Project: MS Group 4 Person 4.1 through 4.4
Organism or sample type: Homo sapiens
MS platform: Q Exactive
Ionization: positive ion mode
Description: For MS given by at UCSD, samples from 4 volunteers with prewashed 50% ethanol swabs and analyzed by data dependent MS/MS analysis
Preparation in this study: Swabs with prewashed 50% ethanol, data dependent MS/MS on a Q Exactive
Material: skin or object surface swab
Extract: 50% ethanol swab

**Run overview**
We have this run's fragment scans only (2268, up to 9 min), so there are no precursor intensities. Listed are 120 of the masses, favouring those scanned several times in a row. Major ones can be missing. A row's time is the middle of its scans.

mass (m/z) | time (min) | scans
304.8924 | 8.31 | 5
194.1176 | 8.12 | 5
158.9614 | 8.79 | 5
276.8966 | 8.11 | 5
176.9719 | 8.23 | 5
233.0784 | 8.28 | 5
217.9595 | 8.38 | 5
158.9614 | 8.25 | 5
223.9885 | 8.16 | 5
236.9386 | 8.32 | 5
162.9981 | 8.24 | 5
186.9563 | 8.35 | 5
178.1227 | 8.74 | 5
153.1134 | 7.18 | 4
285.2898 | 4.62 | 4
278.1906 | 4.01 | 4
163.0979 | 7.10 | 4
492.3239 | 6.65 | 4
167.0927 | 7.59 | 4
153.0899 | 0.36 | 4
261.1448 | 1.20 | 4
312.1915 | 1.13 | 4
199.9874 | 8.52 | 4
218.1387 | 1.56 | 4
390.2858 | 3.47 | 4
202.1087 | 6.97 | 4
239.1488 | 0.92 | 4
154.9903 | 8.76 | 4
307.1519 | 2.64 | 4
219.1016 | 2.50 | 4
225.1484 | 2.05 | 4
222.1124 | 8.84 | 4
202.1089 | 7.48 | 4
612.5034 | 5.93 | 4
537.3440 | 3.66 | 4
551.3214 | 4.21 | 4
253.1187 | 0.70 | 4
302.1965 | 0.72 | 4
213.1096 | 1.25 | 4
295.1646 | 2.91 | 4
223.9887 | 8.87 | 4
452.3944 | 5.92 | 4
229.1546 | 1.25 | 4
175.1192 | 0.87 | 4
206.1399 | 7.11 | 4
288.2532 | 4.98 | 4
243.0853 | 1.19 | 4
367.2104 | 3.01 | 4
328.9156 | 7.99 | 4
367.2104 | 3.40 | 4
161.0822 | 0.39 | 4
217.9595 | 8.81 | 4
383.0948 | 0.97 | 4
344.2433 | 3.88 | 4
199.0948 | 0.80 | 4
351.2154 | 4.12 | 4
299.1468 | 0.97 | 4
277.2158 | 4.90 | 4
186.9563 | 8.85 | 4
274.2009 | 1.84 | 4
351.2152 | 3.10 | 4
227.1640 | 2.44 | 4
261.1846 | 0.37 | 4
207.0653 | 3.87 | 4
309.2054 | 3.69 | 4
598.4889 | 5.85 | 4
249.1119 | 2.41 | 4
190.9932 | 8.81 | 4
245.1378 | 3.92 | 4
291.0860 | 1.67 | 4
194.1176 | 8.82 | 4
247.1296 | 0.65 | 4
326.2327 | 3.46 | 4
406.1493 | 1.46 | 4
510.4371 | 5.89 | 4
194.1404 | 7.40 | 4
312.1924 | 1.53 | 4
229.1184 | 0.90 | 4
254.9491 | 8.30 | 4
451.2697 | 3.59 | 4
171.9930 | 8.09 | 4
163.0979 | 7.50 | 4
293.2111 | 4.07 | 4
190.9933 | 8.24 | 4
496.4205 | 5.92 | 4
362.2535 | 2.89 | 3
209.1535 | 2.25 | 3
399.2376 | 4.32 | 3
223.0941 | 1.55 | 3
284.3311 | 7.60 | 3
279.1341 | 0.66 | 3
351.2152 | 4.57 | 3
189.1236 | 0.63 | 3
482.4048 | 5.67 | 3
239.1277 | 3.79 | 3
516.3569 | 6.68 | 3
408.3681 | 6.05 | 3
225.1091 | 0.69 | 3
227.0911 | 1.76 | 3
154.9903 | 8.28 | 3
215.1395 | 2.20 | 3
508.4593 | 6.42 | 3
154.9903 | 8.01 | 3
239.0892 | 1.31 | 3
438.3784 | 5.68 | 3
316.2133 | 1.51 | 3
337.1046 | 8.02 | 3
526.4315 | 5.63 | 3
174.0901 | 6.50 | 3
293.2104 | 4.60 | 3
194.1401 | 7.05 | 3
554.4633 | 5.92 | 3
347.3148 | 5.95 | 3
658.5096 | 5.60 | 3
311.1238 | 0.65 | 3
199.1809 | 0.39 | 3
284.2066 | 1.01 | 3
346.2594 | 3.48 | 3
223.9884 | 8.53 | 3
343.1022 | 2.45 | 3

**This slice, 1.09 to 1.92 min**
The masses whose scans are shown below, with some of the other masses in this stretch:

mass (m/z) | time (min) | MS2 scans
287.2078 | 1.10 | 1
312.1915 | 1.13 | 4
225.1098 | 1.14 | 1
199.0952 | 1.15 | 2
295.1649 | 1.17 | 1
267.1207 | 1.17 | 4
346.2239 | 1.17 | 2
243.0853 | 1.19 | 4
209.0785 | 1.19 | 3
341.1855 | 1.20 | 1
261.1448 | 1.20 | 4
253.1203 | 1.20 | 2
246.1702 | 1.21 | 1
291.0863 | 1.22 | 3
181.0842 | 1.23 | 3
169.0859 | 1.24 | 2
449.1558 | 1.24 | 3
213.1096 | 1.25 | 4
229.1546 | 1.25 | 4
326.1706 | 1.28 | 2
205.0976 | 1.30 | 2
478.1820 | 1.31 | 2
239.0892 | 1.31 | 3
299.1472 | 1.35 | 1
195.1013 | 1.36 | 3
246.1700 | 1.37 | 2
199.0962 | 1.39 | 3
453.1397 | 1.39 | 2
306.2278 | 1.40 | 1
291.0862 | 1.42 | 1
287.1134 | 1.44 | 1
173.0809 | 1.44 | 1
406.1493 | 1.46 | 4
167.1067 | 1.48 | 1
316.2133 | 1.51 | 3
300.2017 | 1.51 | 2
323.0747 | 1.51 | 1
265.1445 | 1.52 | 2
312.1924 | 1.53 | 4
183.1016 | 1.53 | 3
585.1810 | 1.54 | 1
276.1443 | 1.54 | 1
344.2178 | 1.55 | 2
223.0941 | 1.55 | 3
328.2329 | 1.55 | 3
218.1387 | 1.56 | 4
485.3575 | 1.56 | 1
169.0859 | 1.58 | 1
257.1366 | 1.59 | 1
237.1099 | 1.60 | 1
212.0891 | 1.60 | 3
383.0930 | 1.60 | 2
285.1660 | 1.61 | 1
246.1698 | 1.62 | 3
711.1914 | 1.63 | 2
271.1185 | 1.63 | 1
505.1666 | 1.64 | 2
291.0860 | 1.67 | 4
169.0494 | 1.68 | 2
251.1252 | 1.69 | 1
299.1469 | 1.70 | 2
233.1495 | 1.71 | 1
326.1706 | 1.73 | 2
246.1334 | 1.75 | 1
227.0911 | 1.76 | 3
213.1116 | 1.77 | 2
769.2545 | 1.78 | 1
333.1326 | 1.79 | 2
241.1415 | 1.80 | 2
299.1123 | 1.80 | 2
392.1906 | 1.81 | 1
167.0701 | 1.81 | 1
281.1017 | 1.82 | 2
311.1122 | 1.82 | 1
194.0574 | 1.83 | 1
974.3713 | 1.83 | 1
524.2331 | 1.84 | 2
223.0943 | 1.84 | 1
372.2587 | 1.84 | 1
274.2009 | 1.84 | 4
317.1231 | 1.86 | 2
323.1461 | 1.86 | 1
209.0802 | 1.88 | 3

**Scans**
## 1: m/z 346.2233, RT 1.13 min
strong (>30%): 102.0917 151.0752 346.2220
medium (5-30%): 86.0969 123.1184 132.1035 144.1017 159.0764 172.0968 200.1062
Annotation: C17H32NO6+; most likely C17H31NO6 as [M+H]+. No structure assigned. A better scan would help confirm this.
Structure candidates for C17H31NO6 [M+H]+, most likely first:
- CC1(C)CC(OC(=O)CCC(=O)OCCO)CC(C)(C)N1CCO (in silico) 13%
- CC1(C)CC(OCCOC(=O)CCC(=O)O)CC(C)(C)N1CCO (in silico) 4%
- something else 83%
Assigned peaks:
- 346.2220: precursor
- 172.0968: C8H14NO3+
- 151.0752: C9H11O2+
- 144.1017: C7H14NO2+
- 102.0917: C5H12NO+
- 86.0969: C5H12N+

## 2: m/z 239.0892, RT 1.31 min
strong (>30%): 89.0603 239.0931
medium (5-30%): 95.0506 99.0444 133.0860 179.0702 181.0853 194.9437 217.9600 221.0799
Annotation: Precursor loses H2O to 221.0799. Small ions: 133.0860 C6H13O3+, 99.0444 C5H7O2+, 89.0603 C4H9O2+. Formula: undetermined. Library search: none.

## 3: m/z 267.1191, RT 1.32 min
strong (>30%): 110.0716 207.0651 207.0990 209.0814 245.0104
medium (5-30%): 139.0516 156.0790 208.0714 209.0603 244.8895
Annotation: Precursor loses C2H4O2 to 207.0990. Formula: undetermined. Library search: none.

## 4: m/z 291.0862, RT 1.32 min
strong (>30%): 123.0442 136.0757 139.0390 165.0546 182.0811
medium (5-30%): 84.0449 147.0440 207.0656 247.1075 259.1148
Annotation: [M+H]+ of C15H14O6; best candidate, uncertain: epicatechin, Oc1cc(O)c2c(c1)OC(c1ccc(O)c(O)c1)C(O)C2.
Structure candidates for C15H14O6 [M+H]+, most likely first:
- epicatechin, Oc1cc(O)c2c(c1)OC(c1ccc(O)c(O)c1)C(O)C2 61%
- Oc1cc(O)c(CC2OC2c2ccc(O)c(O)c2)c(O)c1 3%
- 2-(2,3-dihydroxyphenyl)-3,4-dihydro-2H-chromene-3,5,7-triol, Oc1cc(O)c2c(c1)OC(c1cccc(O)c1O)C(O)C2 3%
- something else 33%
Assigned peaks:
- 207.0656: C11H11O4+ loss of C4H4O2
- 165.0546: C9H9O3+
- 147.0440: C9H7O2+
- 139.0390: C7H7O3+
- 123.0442: C7H7O2+

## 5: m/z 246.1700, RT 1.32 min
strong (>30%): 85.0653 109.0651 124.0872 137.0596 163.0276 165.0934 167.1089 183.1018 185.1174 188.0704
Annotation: Best ion formula, uncertain: C12H24NO4+. Some main peaks are unassigned, so the spectrum may be mixed.

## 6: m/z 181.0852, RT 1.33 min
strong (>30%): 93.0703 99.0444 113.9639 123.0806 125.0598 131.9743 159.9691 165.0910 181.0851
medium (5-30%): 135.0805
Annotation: Best ion formula, uncertain: C10H13O3+.
Assigned peaks:
- 181.0851: precursor
- 135.0805: C9H11O+ loss of CH2O2
- 125.0598: C7H9O2+ loss of C3H4O
- 123.0806: C8H11O+ loss of C2H2O2
- 99.0444: C5H7O2+ loss of C5H6O
- 93.0703: C7H9+ loss of C3H4O3

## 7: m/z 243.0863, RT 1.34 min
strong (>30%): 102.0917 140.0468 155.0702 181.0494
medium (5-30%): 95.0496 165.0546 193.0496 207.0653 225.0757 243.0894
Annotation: [M+H]+ of C11H14O6; best candidate, uncertain: 2,3-dihydroxy-1-(4-hydroxy-3,5-dimethoxyphenyl)propan-1-one, COc1cc(C(=O)C(O)CO)cc(OC)c1O.
Structure candidates for C11H14O6 [M+H]+, most likely first:
- 2,3-dihydroxy-1-(4-hydroxy-3,5-dimethoxyphenyl)propan-1-one, COc1cc(C(=O)C(O)CO)cc(OC)c1O 53%
- methyl 2-hydroxy-2-(4-hydroxy-3,5-dimethoxyphenyl)acetate, COC(=O)C(O)c1cc(OC)c(O)c(OC)c1 3%
- something else 44%
Assigned peaks:
- 225.0757: C11H13O5+ loss of H2O
- 207.0653: C11H11O4+ loss of 2 H2O
- 193.0496: C10H9O4+
- 181.0494: C9H9O4+ loss of C2H6O2
- 165.0546: C9H9O3+ loss of C2H6O3
- 155.0702: C8H11O3+ loss of C3H4O3
- 140.0468: C7H8O3+•
- 95.0496: C6H7O+

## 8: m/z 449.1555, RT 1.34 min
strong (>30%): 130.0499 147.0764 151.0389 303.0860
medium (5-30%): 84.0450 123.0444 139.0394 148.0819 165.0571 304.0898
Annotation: C21H25N2O9+; most likely C21H24N2O9 as [M+H]+. No structure assigned.
Structure candidates for C21H24N2O9 [M+H]+, most likely first:
- NC(=O)CCC(NCc1c(O)cc(O)c2c1OC(c1ccc(O)c(O)c1)C(O)C2)C(=O)O (in silico) 15%
- something else 85%
Assigned peaks:
- 303.0860: C16H15O6+
- 151.0389: C8H7O3+
- 147.0764: C5H11N2O3+
- 139.0394: C7H7O3+
- 130.0499: C5H8NO3+
- 123.0444: C7H7O2+
- 84.0450: C4H6NO+

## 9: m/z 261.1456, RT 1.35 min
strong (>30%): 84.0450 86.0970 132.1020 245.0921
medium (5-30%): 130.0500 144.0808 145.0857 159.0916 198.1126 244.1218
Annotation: C11H21N2O5+; most likely C11H20N2O5 as [M+H]+. No structure assigned. A better scan would help confirm this.
Assigned peaks:
- 198.1126: C10H16NO3+ loss of CH5NO2
- 159.0916: C10H11N2+
- 145.0857: C7H13O3+
- 144.0808: C10H10N+
- 132.1020: C6H14NO2+
- 130.0500: C5H8NO3+
- 86.0970: C5H12N+
- 84.0450: C4H6NO+

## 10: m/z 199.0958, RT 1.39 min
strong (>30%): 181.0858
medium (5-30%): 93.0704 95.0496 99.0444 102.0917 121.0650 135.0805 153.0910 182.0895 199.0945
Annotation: The ion is C10H15O4+.
Assigned peaks:
- 199.0945: precursor
- 181.0858: C10H13O3+ loss of H2O
- 153.0910: C9H13O2+ loss of CH2O2
- 135.0805: C9H11O+ loss of CH2O2 + H2O
- 121.0650: C8H9O+ loss of C2H6O3
- 99.0444: C5H7O2+
- 95.0496: C6H7O+
- 93.0704: C7H9+

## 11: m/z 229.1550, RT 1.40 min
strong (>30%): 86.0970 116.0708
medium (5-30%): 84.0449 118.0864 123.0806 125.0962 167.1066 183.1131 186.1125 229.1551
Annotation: C11H21N2O3+; most likely C11H20N2O3 as [M+H]+. No structure assigned. Likely class: Carboxylic acids and derivatives.
Structure candidates for C11H20N2O3 [M+H]+, most likely first:
- Leucylproline, CC(C)CC(N)C(=O)N1CCCC1C(=O)O 8%
- H-Ile-Pro-OH, CCC(C)C(N)C(=O)N1CCCC1C(=O)O 5%
- something else 87%
Assigned peaks:
- 229.1551: precursor
- 186.1125: C9H16NO3+ loss of C2H5N
- 183.1131: C9H15N2O2+ loss of C2H6O
- 167.1066: C10H15O2+ loss of CH6N2O
- 125.0962: C8H13O+
- 123.0806: C8H11O+
- 118.0864: C5H12NO2+
- 116.0708: C5H10NO2+
- 86.0970: C5H12N+
- 84.0449: C4H6NO+

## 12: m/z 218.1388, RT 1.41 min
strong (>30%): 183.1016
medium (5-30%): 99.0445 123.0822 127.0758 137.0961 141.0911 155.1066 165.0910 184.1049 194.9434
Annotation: C10H20NO4+; most likely C10H16O4 as [M+NH4]+. No structure assigned.
Structure candidates for C10H16O4 [M+NH4]+, most likely first:
- 6,9-dioxo-decanoic acid, CC(=O)CCC(=O)CCCCC(=O)O 18%
- something else 82%
Assigned peaks:
- 183.1016: C10H15O3+ loss of H2O + NH3
- 165.0910: C10H13O2+ loss of 2 H2O + NH3
- 155.1066: C9H15O2+ loss of CH5NO2
- 141.0911: C8H13O2+ loss of C2H7NO2
- 137.0961: C9H13O+
- 127.0758: C7H11O2+ loss of C3H9NO2
- 99.0445: C5H7O2+

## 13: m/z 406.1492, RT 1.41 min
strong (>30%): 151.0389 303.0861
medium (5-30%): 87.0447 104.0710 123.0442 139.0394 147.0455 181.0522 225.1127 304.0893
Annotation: C20H24NO8+; most likely C20H23NO8 as [M+H]+. No structure assigned. Likely class: Flavonoids.
Structure candidates for C20H23NO8 [M+H]+, most likely first:
- O=C(O)CCCNCc1c(O)cc(O)c2c1OC(c1ccc(O)c(O)c1)C(O)C2 (in silico) 20%
- something else 80%
Assigned peaks:
- 303.0861: C16H15O6+
- 225.1127: C12H17O4+
- 151.0389: C8H7O3+
- 139.0394: C7H7O3+
- 123.0442: C7H7O2+
- 104.0710: C4H10NO2+
- 87.0447: C4H7O2+

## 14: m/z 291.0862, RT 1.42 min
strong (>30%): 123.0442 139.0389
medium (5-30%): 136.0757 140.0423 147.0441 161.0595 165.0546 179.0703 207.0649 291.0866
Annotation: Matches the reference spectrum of epicatechin. Formula C15H14O6, ion [M+H]+, structure Oc1cc(O)c2c(c1)OC(c1ccc(O)c(O)c1)C(O)C2. The isomer 3`,4,4`,5,7-Pentahydroxyflavan (Oc1cc(O)c2c(c1)OC(c1ccc(O)c(O)c1)CC2O) fits about as well. Belongs to Flavonoids.
Assigned peaks:
- 291.0866: precursor
- 207.0649: C11H11O4+ loss of C4H4O2
- 179.0703: C10H11O3+
- 165.0546: C9H9O3+
- 161.0595: C10H9O2+
- 147.0441: C9H7O2+
- 139.0389: C7H7O3+
- 123.0442: C7H7O2+

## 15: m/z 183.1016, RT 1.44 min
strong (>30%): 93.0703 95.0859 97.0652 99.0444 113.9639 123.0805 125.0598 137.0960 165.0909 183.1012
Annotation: Elutes with scan 12, and the two masses fit one molecule, C10H16O4, as [M+NH4]+ there and [M+H-H2O]+ here. So this ion is probably C10H15O3+.
Assigned peaks:
- 183.1012: precursor
- 165.0909: C10H13O2+ loss of H2O
- 137.0960: C9H13O+ loss of CH2O2
- 125.0598: C7H9O2+ loss of C3H6O
- 123.0805: C8H11O+ loss of C2H4O2
- 99.0444: C5H7O2+ loss of C5H8O
- 97.0652: C6H9O+ loss of C4H6O2
- 95.0859: C7H11+ loss of C3H4O3
- 93.0703: C7H9+ loss of C3H6O3

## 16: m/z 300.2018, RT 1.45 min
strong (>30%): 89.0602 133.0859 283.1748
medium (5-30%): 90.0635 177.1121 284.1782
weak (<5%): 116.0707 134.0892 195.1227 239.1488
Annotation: Hexaethylene glycol, OCCOCCOCCOCCOCCOCCO; C12H26O7, [M+NH4]+. No standard was run. Likely class: Organooxygen compounds.
Structure candidates for C12H26O7 [M+NH4]+, most likely first:
- Hexaethylene glycol, OCCOCCOCCOCCOCCOCCO 93%
- something else 7%
Assigned peaks:
- 283.1748: C12H27O7+ loss of NH3
- 133.0859: C6H13O3+
- 89.0602: C4H9O2+

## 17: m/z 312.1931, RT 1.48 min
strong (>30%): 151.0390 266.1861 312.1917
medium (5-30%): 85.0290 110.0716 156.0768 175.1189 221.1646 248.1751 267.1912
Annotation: C15H26N3O4+; most likely C15H25N3O4 as [M+H]+. No structure assigned. Likely class: Carboxylic acids and derivatives.
Structure candidates for C15H25N3O4 [M+H]+, most likely first:
- CCCCCC1OC(O)CC1n1cnc(CC(N)C(=O)O)c1 9%
- O=C(CCCCCCCCO)NC(Cc1cnc[nH]1)C(=O)O (in silico) 6%
- something else 85%
Assigned peaks:
- 312.1917: precursor
- 266.1861: C14H24N3O2+ loss of CH2O2
- 248.1751: C14H22N3O+ loss of CH2O2 + H2O
- 221.1646: C13H21N2O+ loss of C2H5NO3
- 156.0768: C6H10N3O2+
- 151.0390: C8H7O3+
- 110.0716: C5H8N3+
- 85.0290: C4H5O2+

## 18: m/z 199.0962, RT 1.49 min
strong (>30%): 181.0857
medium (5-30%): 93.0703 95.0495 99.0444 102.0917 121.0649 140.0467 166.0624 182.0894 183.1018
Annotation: The ion is C10H15O4+.
Assigned peaks:
- 181.0857: C10H13O3+ loss of H2O
- 166.0624: C9H10O3+•
- 140.0467: C7H8O3+•
- 121.0649: C8H9O+ loss of C2H6O3
- 99.0444: C5H7O2+
- 95.0495: C6H7O+
- 93.0703: C7H9+

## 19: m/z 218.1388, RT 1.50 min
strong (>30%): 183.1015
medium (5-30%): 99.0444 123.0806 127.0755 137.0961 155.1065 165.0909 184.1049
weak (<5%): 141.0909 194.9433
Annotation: C10H20NO4+; most likely C10H16O4 as [M+NH4]+. No structure assigned.
Structure candidates for C10H16O4 [M+NH4]+, most likely first:
- 6,9-dioxo-decanoic acid, CC(=O)CCC(=O)CCCCC(=O)O 18%
- something else 82%
Assigned peaks:
- 183.1015: C10H15O3+ loss of H2O + NH3
- 165.0909: C10H13O2+ loss of 2 H2O + NH3
- 155.1065: C9H15O2+ loss of CH5NO2
- 141.0909: C8H13O2+ loss of C2H7NO2
- 137.0961: C9H13O+
- 127.0755: C7H11O2+ loss of C3H9NO2
- 123.0806: C8H11O+
- 99.0444: C5H7O2+

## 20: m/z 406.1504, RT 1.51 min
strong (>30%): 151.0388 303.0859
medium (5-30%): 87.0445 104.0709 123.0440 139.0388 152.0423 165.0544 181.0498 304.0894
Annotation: C20H24NO8+; most likely C20H23NO8 as [M+H]+. No structure assigned. Likely class: Flavonoids.
Structure candidates for C20H23NO8 [M+H]+, most likely first:
- O=C(O)CCCNCc1c(O)cc(O)c2c1OC(c1ccc(O)c(O)c1)C(O)C2 (in silico) 20%
- something else 80%
Assigned peaks:
- 303.0859: C16H15O6+
- 181.0498: C9H9O4+
- 165.0544: C9H9O3+
- 151.0388: C8H7O3+
- 139.0388: C7H7O3+
- 123.0440: C7H7O2+
- 104.0709: C4H10NO2+
- 87.0445: C4H7O2+

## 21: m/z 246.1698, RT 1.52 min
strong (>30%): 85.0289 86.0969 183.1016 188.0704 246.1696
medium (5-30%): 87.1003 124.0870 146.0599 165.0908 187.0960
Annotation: Best ion formula, uncertain: C12H24NO4+.
Assigned peaks:
- 246.1696: precursor
- 187.0960: C9H15O4+ loss of C3H9N
- 183.1016: C10H15O3+
- 165.0908: C10H13O2+
- 86.0969: C5H12N+
- 85.0289: C4H5O2+

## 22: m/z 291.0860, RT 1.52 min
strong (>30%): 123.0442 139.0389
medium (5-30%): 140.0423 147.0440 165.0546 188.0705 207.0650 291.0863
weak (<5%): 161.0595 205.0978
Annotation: [M+H]+ of epicatechin (C15H14O6); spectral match. Oc1cc(O)c2c(c1)OC(c1ccc(O)c(O)c1)C(O)C2 Could also be 3`,4,4`,5,7-Pentahydroxyflavan (Oc1cc(O)c2c(c1)OC(c1ccc(O)c(O)c1)CC2O). Belongs to Phenylpropanoids and polyketides > Flavonoids.
Assigned peaks:
- 291.0863: precursor
- 207.0650: C11H11O4+ loss of C4H4O2
- 165.0546: C9H9O3+
- 161.0595: C10H9O2+
- 147.0440: C9H7O2+
- 139.0389: C7H7O3+
- 123.0442: C7H7O2+

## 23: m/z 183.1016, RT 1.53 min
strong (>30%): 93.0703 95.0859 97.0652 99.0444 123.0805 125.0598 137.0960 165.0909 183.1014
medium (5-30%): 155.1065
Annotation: Comes out with scan 12, and together they fit one molecule, C10H16O4, as [M+NH4]+ there and [M+H-H2O]+ here. So this ion is probably C10H15O3+.
Assigned peaks:
- 183.1014: precursor
- 165.0909: C10H13O2+ loss of H2O
- 155.1065: C9H15O2+ loss of CO
- 137.0960: C9H13O+ loss of CH2O2
- 125.0598: C7H9O2+ loss of C3H6O
- 123.0805: C8H11O+ loss of C2H4O2
- 99.0444: C5H7O2+ loss of C5H8O
- 97.0652: C6H9O+ loss of C4H6O2
- 95.0859: C7H11+ loss of C3H4O3
- 93.0703: C7H9+ loss of C3H6O3

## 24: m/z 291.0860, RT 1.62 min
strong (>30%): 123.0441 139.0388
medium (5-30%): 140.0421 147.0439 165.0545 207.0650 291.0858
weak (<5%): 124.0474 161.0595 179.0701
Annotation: [M+H]+, C15H14O6, Oc1cc(O)c2c(c1)OC(c1ccc(O)c(O)c1)C(O)C2, epicatechin [level 2] Alternative with the same formula: 3`,4,4`,5,7-Pentahydroxyflavan (Oc1cc(O)c2c(c1)OC(c1ccc(O)c(O)c1)CC2O). (Phenylpropanoids and polyketides / Flavonoids).
Assigned peaks:
- 291.0858: precursor
- 207.0650: C11H11O4+ loss of C4H4O2
- 179.0701: C10H11O3+
- 165.0545: C9H9O3+
- 161.0595: C10H9O2+
- 147.0439: C9H7O2+
- 139.0388: C7H7O3+
- 123.0441: C7H7O2+

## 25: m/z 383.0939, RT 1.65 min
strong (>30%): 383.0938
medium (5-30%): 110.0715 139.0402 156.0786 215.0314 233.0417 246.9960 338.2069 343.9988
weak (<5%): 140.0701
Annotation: Small ions: 110.0715 C5H8N3+. Formula: undetermined. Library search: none.

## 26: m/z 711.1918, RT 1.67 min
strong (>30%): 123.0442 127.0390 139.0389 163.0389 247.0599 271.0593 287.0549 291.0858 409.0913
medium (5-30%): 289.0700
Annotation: C35H35O16+; most likely C35H34O16 as [M+H]+. No structure assigned. Likely class: Flavonoids.
Structure candidates for C35H34O16 [M+H]+, most likely first:
- Oc1cc(O)c2c(c1)OC(c1ccc(O)c(O)c1)C(OC1OCC(O)C(O)C1O)C2c1c(O)cc(O)c2c1OC(c1ccc(O)c(O)c1)C(O)C2 (in silico) 16%
- Oc1cc(O)c2c(c1)OC(c1ccc(O)c(O)c1)C(O)C2c1c(OC2OCC(O)C(O)C2O)cc(O)c2c1OC(c1ccc(O)c(O)c1)C(O)C2 6%
- something else 78%
Assigned peaks:
- 409.0913: C22H17O8+
- 291.0858: C15H15O6+
- 289.0700: C15H13O6+
- 287.0549: C15H11O6+
- 271.0593: C15H11O5+
- 247.0599: C13H11O5+
- 163.0389: C9H7O3+
- 139.0389: C7H7O3+
- 127.0390: C6H7O3+
- 123.0442: C7H7O2+

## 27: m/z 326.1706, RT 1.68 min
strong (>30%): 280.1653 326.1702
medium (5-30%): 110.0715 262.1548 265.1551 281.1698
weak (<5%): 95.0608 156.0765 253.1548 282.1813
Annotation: C15H24N3O5+; most likely C15H23N3O5 as [M+H]+. No structure assigned. Likely class: Carboxylic acids and derivatives.
Structure candidates for C15H23N3O5 [M+H]+, most likely first:
- O=C(O)CCCCCCCC(=O)NC(Cc1cnc[nH]1)C(=O)O (in silico) 20%
- something else 80%
Assigned peaks:
- 326.1702: precursor
- 280.1653: C14H22N3O3+ loss of CH2O2
- 265.1551: C14H21N2O3+ loss of CH3NO2
- 262.1548: C14H20N3O2+ loss of CH2O2 + H2O
- 253.1548: C13H21N2O3+ loss of C2H3NO2
- 110.0715: C5H8N3+

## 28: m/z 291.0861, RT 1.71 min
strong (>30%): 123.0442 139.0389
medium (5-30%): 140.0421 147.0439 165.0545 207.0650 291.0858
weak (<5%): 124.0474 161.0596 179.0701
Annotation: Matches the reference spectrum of epicatechin. Formula C15H14O6, ion [M+H]+, structure Oc1cc(O)c2c(c1)OC(c1ccc(O)c(O)c1)C(O)C2. The spectrum does not separate it from 3`,4,4`,5,7-Pentahydroxyflavan (Oc1cc(O)c2c(c1)OC(c1ccc(O)c(O)c1)CC2O). (Flavonoids).
Assigned peaks:
- 291.0858: precursor
- 207.0650: C11H11O4+ loss of C4H4O2
- 179.0701: C10H11O3+
- 165.0545: C9H9O3+
- 161.0596: C10H9O2+
- 147.0439: C9H7O2+
- 139.0389: C7H7O3+
- 123.0442: C7H7O2+

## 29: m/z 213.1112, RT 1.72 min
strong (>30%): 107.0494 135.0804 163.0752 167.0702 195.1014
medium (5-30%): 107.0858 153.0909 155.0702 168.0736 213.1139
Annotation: C11H17O4+; most likely C11H16O4 as [M+H]+. No structure assigned.
Assigned peaks:
- 213.1139: precursor
- 195.1014: C11H15O3+ loss of H2O
- 167.0702: C9H11O3+ loss of C2H6O
- 163.0752: C10H11O2+
- 155.0702: C8H11O3+ loss of C3H6O
- 153.0909: C9H13O2+ loss of C2H4O2
- 135.0804: C9H11O+ loss of C2H6O3
- 107.0858: C8H11+
- 107.0494: C7H7O+

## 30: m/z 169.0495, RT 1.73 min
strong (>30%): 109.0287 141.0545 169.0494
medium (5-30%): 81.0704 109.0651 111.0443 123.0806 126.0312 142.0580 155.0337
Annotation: The ion is C8H9O4+.
Assigned peaks:
- 169.0494: precursor
- 155.0337: C7H7O4+ loss of CH2
- 141.0545: C7H9O3+ loss of CO
- 126.0312: C6H6O3+•
- 111.0443: C6H7O2+ loss of C2H2O2
- 109.0287: C6H5O2+ loss of C2H4O2
- 81.0704: C6H9+ loss of C2O4

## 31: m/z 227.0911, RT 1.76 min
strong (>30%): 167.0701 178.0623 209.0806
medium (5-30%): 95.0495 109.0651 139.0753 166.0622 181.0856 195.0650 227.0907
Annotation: The ion is C11H15O5+.
Assigned peaks:
- 227.0907: precursor
- 209.0806: C11H13O4+ loss of H2O
- 195.0650: C10H11O4+ loss of CH4O
- 181.0856: C10H13O3+ loss of CH2O2
- 178.0623: C10H10O3+•
- 167.0701: C9H11O3+ loss of C2H4O2
- 166.0622: C9H10O3+•
- 139.0753: C8H11O2+ loss of C3H4O3
- 109.0651: C7H9O+
- 95.0495: C6H7O+

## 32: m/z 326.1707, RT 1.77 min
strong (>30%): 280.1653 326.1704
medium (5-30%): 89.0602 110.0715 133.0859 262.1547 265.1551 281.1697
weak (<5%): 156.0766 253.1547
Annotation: C15H24N3O5+; most likely C15H23N3O5 as [M+H]+. No structure assigned. Likely class: Carboxylic acids and derivatives.
Structure candidates for C15H23N3O5 [M+H]+, most likely first:
- O=C(O)CCCCCCCC(=O)NC(Cc1cnc[nH]1)C(=O)O (in silico) 20%
- something else 80%
Assigned peaks:
- 326.1704: precursor
- 280.1653: C14H22N3O3+ loss of CH2O2
- 265.1551: C14H21N2O3+ loss of CH3NO2
- 262.1547: C14H20N3O2+ loss of CH2O2 + H2O
- 253.1547: C13H21N2O3+ loss of C2H3NO2
- 133.0859: C6H13O3+
- 110.0715: C5H8N3+
- 89.0602: C4H9O2+

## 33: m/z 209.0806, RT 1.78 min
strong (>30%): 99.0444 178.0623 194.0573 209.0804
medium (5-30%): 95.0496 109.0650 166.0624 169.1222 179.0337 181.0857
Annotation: The ion is C11H13O4+.
Assigned peaks:
- 209.0804: precursor
- 194.0573: C10H10O4+•
- 181.0857: C10H13O3+ loss of CO
- 179.0337: C9H7O4+ loss of C2H6
- 178.0623: C10H10O3+•
- 166.0624: C9H10O3+•
- 109.0650: C7H9O+
- 99.0444: C5H7O2+
- 95.0496: C6H7O+

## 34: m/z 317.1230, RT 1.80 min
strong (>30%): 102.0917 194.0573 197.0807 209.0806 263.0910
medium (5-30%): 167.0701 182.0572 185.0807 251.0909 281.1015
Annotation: C14H21O8+; most likely C14H20O8 as [M+H]+. No structure assigned.
Assigned peaks:
- 281.1015: C14H17O6+ loss of 2 H2O
- 263.0910: C14H15O5+ loss of 3 H2O
- 251.0909: C13H15O5+
- 209.0806: C11H13O4+
- 197.0807: C10H13O4+
- 194.0573: C10H10O4+•
- 185.0807: C9H13O4+
- 182.0572: C9H10O4+•
- 167.0701: C9H11O3+

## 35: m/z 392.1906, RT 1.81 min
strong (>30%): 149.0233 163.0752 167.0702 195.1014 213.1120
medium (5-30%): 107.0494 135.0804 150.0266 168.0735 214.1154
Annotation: [M+NH4]+ of C17H26O9; a weak lead is Dihydrosyringin, COc1cc(CCCO)cc(OC)c1OC1OC(CO)C(O)C(O)C1O or something close to it. Likely class: Organooxygen compounds.
Assigned peaks:
- 213.1120: C11H17O4+
- 195.1014: C11H15O3+
- 167.0702: C9H11O3+
- 163.0752: C10H11O2+
- 149.0233: C8H5O3+
- 135.0804: C9H11O+
- 107.0494: C7H7O+

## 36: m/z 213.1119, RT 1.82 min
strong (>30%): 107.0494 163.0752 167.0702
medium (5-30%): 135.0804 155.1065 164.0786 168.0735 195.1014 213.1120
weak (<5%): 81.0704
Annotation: The ion is C11H17O4+. Likely class: Phenols.
Assigned peaks:
- 213.1120: precursor
- 195.1014: C11H15O3+ loss of H2O
- 167.0702: C9H11O3+ loss of C2H6O
- 163.0752: C10H11O2+
- 155.1065: C9H15O2+ loss of C2H2O2
- 135.0804: C9H11O+ loss of C2H6O3
- 107.0494: C7H7O+
- 81.0704: C6H9+

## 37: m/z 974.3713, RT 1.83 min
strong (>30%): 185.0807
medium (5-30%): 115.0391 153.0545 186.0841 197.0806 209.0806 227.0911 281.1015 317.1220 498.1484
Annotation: Best ion formula, uncertain: C40H64NO26+.
Assigned peaks:
- 498.1484: C36H20NO2+
- 317.1220: C14H21O8+
- 281.1015: C14H17O6+
- 227.0911: C11H15O5+
- 209.0806: C11H13O4+
- 197.0806: C10H13O4+
- 185.0807: C9H13O4+
- 153.0545: C8H9O3+
- 115.0391: C5H7O3+

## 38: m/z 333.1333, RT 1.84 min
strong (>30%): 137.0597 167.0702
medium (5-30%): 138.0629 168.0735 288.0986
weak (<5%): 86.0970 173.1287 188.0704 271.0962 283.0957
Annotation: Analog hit: Epiafzelechin Trimethyl Ether | COc1ccc(C2Oc3cc(OC)cc(OC)c3CC2O)cc1 | [M+H]+ | delta +15.9949 | +O. Ion C18H21O6+, neutral C18H20O6. The formula is firmer than the structure.
Assigned peaks:
- 167.0702: C9H11O3+
- 137.0597: C8H9O2+

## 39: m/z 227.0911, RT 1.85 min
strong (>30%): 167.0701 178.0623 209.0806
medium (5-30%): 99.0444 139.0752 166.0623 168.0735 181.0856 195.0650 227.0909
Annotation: The ion is C11H15O5+.
Assigned peaks:
- 227.0909: precursor
- 209.0806: C11H13O4+ loss of H2O
- 195.0650: C10H11O4+ loss of CH4O
- 181.0856: C10H13O3+ loss of CH2O2
- 178.0623: C10H10O3+•
- 167.0701: C9H11O3+ loss of C2H4O2
- 166.0623: C9H10O3+•
- 139.0752: C8H11O2+ loss of C3H4O3
- 99.0444: C5H7O2+

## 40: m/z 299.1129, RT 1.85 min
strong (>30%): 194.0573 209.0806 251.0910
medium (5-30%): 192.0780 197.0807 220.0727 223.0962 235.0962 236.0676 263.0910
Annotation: Appears at about the same time as scan 34, and together they fit one molecule, C14H20O8, as [M+H]+ there and [M+H-H2O]+ here. That would make the ion C14H19O7+.
Assigned peaks:
- 263.0910: C14H15O5+ loss of 2 H2O
- 251.0910: C13H15O5+ loss of CH4O2
- 236.0676: C12H12O5+•
- 235.0962: C13H15O4+ loss of CH2O2 + H2O
- 223.0962: C12H15O4+ loss of C2H4O3
- 220.0727: C12H12O4+•
- 209.0806: C11H13O4+ loss of C3H6O3
- 197.0807: C10H13O4+
- 194.0573: C10H10O4+•
- 192.0780: C11H12O3+•

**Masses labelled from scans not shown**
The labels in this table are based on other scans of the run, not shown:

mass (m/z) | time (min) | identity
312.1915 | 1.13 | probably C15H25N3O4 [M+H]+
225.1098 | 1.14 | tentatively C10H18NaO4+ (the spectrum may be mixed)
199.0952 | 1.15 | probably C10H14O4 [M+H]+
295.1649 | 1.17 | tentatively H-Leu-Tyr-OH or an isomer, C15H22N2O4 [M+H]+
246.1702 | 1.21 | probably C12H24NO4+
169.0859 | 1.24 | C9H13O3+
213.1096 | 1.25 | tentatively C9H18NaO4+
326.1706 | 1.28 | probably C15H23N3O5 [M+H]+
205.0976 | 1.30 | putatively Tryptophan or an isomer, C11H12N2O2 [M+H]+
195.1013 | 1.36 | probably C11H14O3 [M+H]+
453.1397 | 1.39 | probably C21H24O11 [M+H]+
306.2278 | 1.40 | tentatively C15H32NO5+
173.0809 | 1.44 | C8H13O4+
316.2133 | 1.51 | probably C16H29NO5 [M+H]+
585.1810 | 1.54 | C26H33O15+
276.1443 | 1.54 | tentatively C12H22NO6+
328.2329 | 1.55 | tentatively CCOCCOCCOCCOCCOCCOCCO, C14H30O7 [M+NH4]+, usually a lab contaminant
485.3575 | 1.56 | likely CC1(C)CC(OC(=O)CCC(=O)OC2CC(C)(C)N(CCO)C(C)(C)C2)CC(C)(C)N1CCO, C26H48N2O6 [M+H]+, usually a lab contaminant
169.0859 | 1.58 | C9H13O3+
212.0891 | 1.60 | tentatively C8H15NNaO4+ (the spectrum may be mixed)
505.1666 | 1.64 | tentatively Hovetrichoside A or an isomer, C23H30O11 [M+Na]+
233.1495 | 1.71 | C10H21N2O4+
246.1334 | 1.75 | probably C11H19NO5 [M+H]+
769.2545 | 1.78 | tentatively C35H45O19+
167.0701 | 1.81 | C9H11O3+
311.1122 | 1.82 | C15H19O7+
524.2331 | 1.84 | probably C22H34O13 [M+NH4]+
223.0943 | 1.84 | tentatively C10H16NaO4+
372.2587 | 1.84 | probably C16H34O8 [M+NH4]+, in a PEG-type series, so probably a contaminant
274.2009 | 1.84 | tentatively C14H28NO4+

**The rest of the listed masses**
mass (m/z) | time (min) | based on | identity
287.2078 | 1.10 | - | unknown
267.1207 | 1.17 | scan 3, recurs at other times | unknown (perhaps background, or a peak's tail)
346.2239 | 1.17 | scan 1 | probably C17H31NO6 [M+H]+
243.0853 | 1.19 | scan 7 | tentatively 2,3-dihydroxy-1-(4-hydroxy-3,5-dimethoxyphenyl)propan-1-one, C11H14O6 [M+H]+
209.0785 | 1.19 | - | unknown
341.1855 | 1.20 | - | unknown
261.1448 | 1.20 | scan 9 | probably C11H20N2O5 [M+H]+
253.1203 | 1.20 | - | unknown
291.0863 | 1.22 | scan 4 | tentatively epicatechin, C15H14O6 [M+H]+
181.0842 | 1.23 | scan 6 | tentatively C10H13O3+
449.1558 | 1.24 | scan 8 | probably C21H24N2O9 [M+H]+
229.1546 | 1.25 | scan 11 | probably C11H20N2O3 [M+H]+
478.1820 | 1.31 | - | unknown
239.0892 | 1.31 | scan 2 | unknown
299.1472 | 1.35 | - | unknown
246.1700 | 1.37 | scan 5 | tentatively C12H24NO4+ (the spectrum may be mixed)
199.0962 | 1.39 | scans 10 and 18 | C10H15O4+
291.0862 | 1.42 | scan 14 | putatively epicatechin or an isomer, C15H14O6 [M+H]+
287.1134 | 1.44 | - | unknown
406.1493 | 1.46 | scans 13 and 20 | probably C20H23NO8 [M+H]+
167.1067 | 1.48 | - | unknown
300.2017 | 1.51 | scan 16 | Hexaethylene glycol, C12H26O7 [M+NH4]+, usually a lab contaminant
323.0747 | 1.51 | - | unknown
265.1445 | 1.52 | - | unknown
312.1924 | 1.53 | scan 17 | probably C15H25N3O4 [M+H]+
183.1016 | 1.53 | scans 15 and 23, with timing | probably [M+H-H2O]+ of the molecule that gives 218.1387 (C10H16O4)
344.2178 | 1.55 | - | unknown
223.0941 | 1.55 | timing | probably [M+Na]+ of the molecule that gives 218.1387 (C10H16O4)
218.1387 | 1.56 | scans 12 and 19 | probably C10H16O4 [M+NH4]+
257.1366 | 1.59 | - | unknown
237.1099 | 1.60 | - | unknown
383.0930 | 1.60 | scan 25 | unknown
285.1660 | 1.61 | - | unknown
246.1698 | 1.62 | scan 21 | tentatively C12H24NO4+
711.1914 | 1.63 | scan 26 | probably C35H34O16 [M+H]+
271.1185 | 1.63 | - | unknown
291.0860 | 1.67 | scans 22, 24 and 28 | putatively epicatechin or an isomer, C15H14O6 [M+H]+
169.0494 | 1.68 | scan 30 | C8H9O4+
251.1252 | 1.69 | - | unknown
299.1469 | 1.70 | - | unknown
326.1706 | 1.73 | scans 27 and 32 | probably C15H23N3O5 [M+H]+
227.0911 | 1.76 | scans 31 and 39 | C11H15O5+
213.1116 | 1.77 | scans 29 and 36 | probably C11H16O4 [M+H]+
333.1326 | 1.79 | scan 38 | probably C18H20O6 [M+H]+
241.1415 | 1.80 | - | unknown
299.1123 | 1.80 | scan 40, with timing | probably [M+H-H2O]+ of the molecule that gives 317.1231 (C14H20O8)
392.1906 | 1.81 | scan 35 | tentatively Dihydrosyringin or an isomer, C17H26O9 [M+NH4]+
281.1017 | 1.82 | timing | probably [M+H-2H2O]+ of the molecule that gives 317.1231 (C14H20O8)
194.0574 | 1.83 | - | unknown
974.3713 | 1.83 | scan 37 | tentatively C40H64NO26+
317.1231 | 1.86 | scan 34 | probably C14H20O8 [M+H]+
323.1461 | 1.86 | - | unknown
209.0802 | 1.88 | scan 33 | C11H13O4+

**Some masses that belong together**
- At 1.56 min, 3 masses probably come from one molecule, C10H16O4: 218.1387 [M+NH4]+, 223.0941 [M+Na]+ and 183.1016 [M+H-H2O]+.
- At 1.86 min, 3 masses probably come from one molecule, C14H20O8: 317.1231 [M+H]+, 299.1123 [M+H-H2O]+ and 281.1017 [M+H-2H2O]+.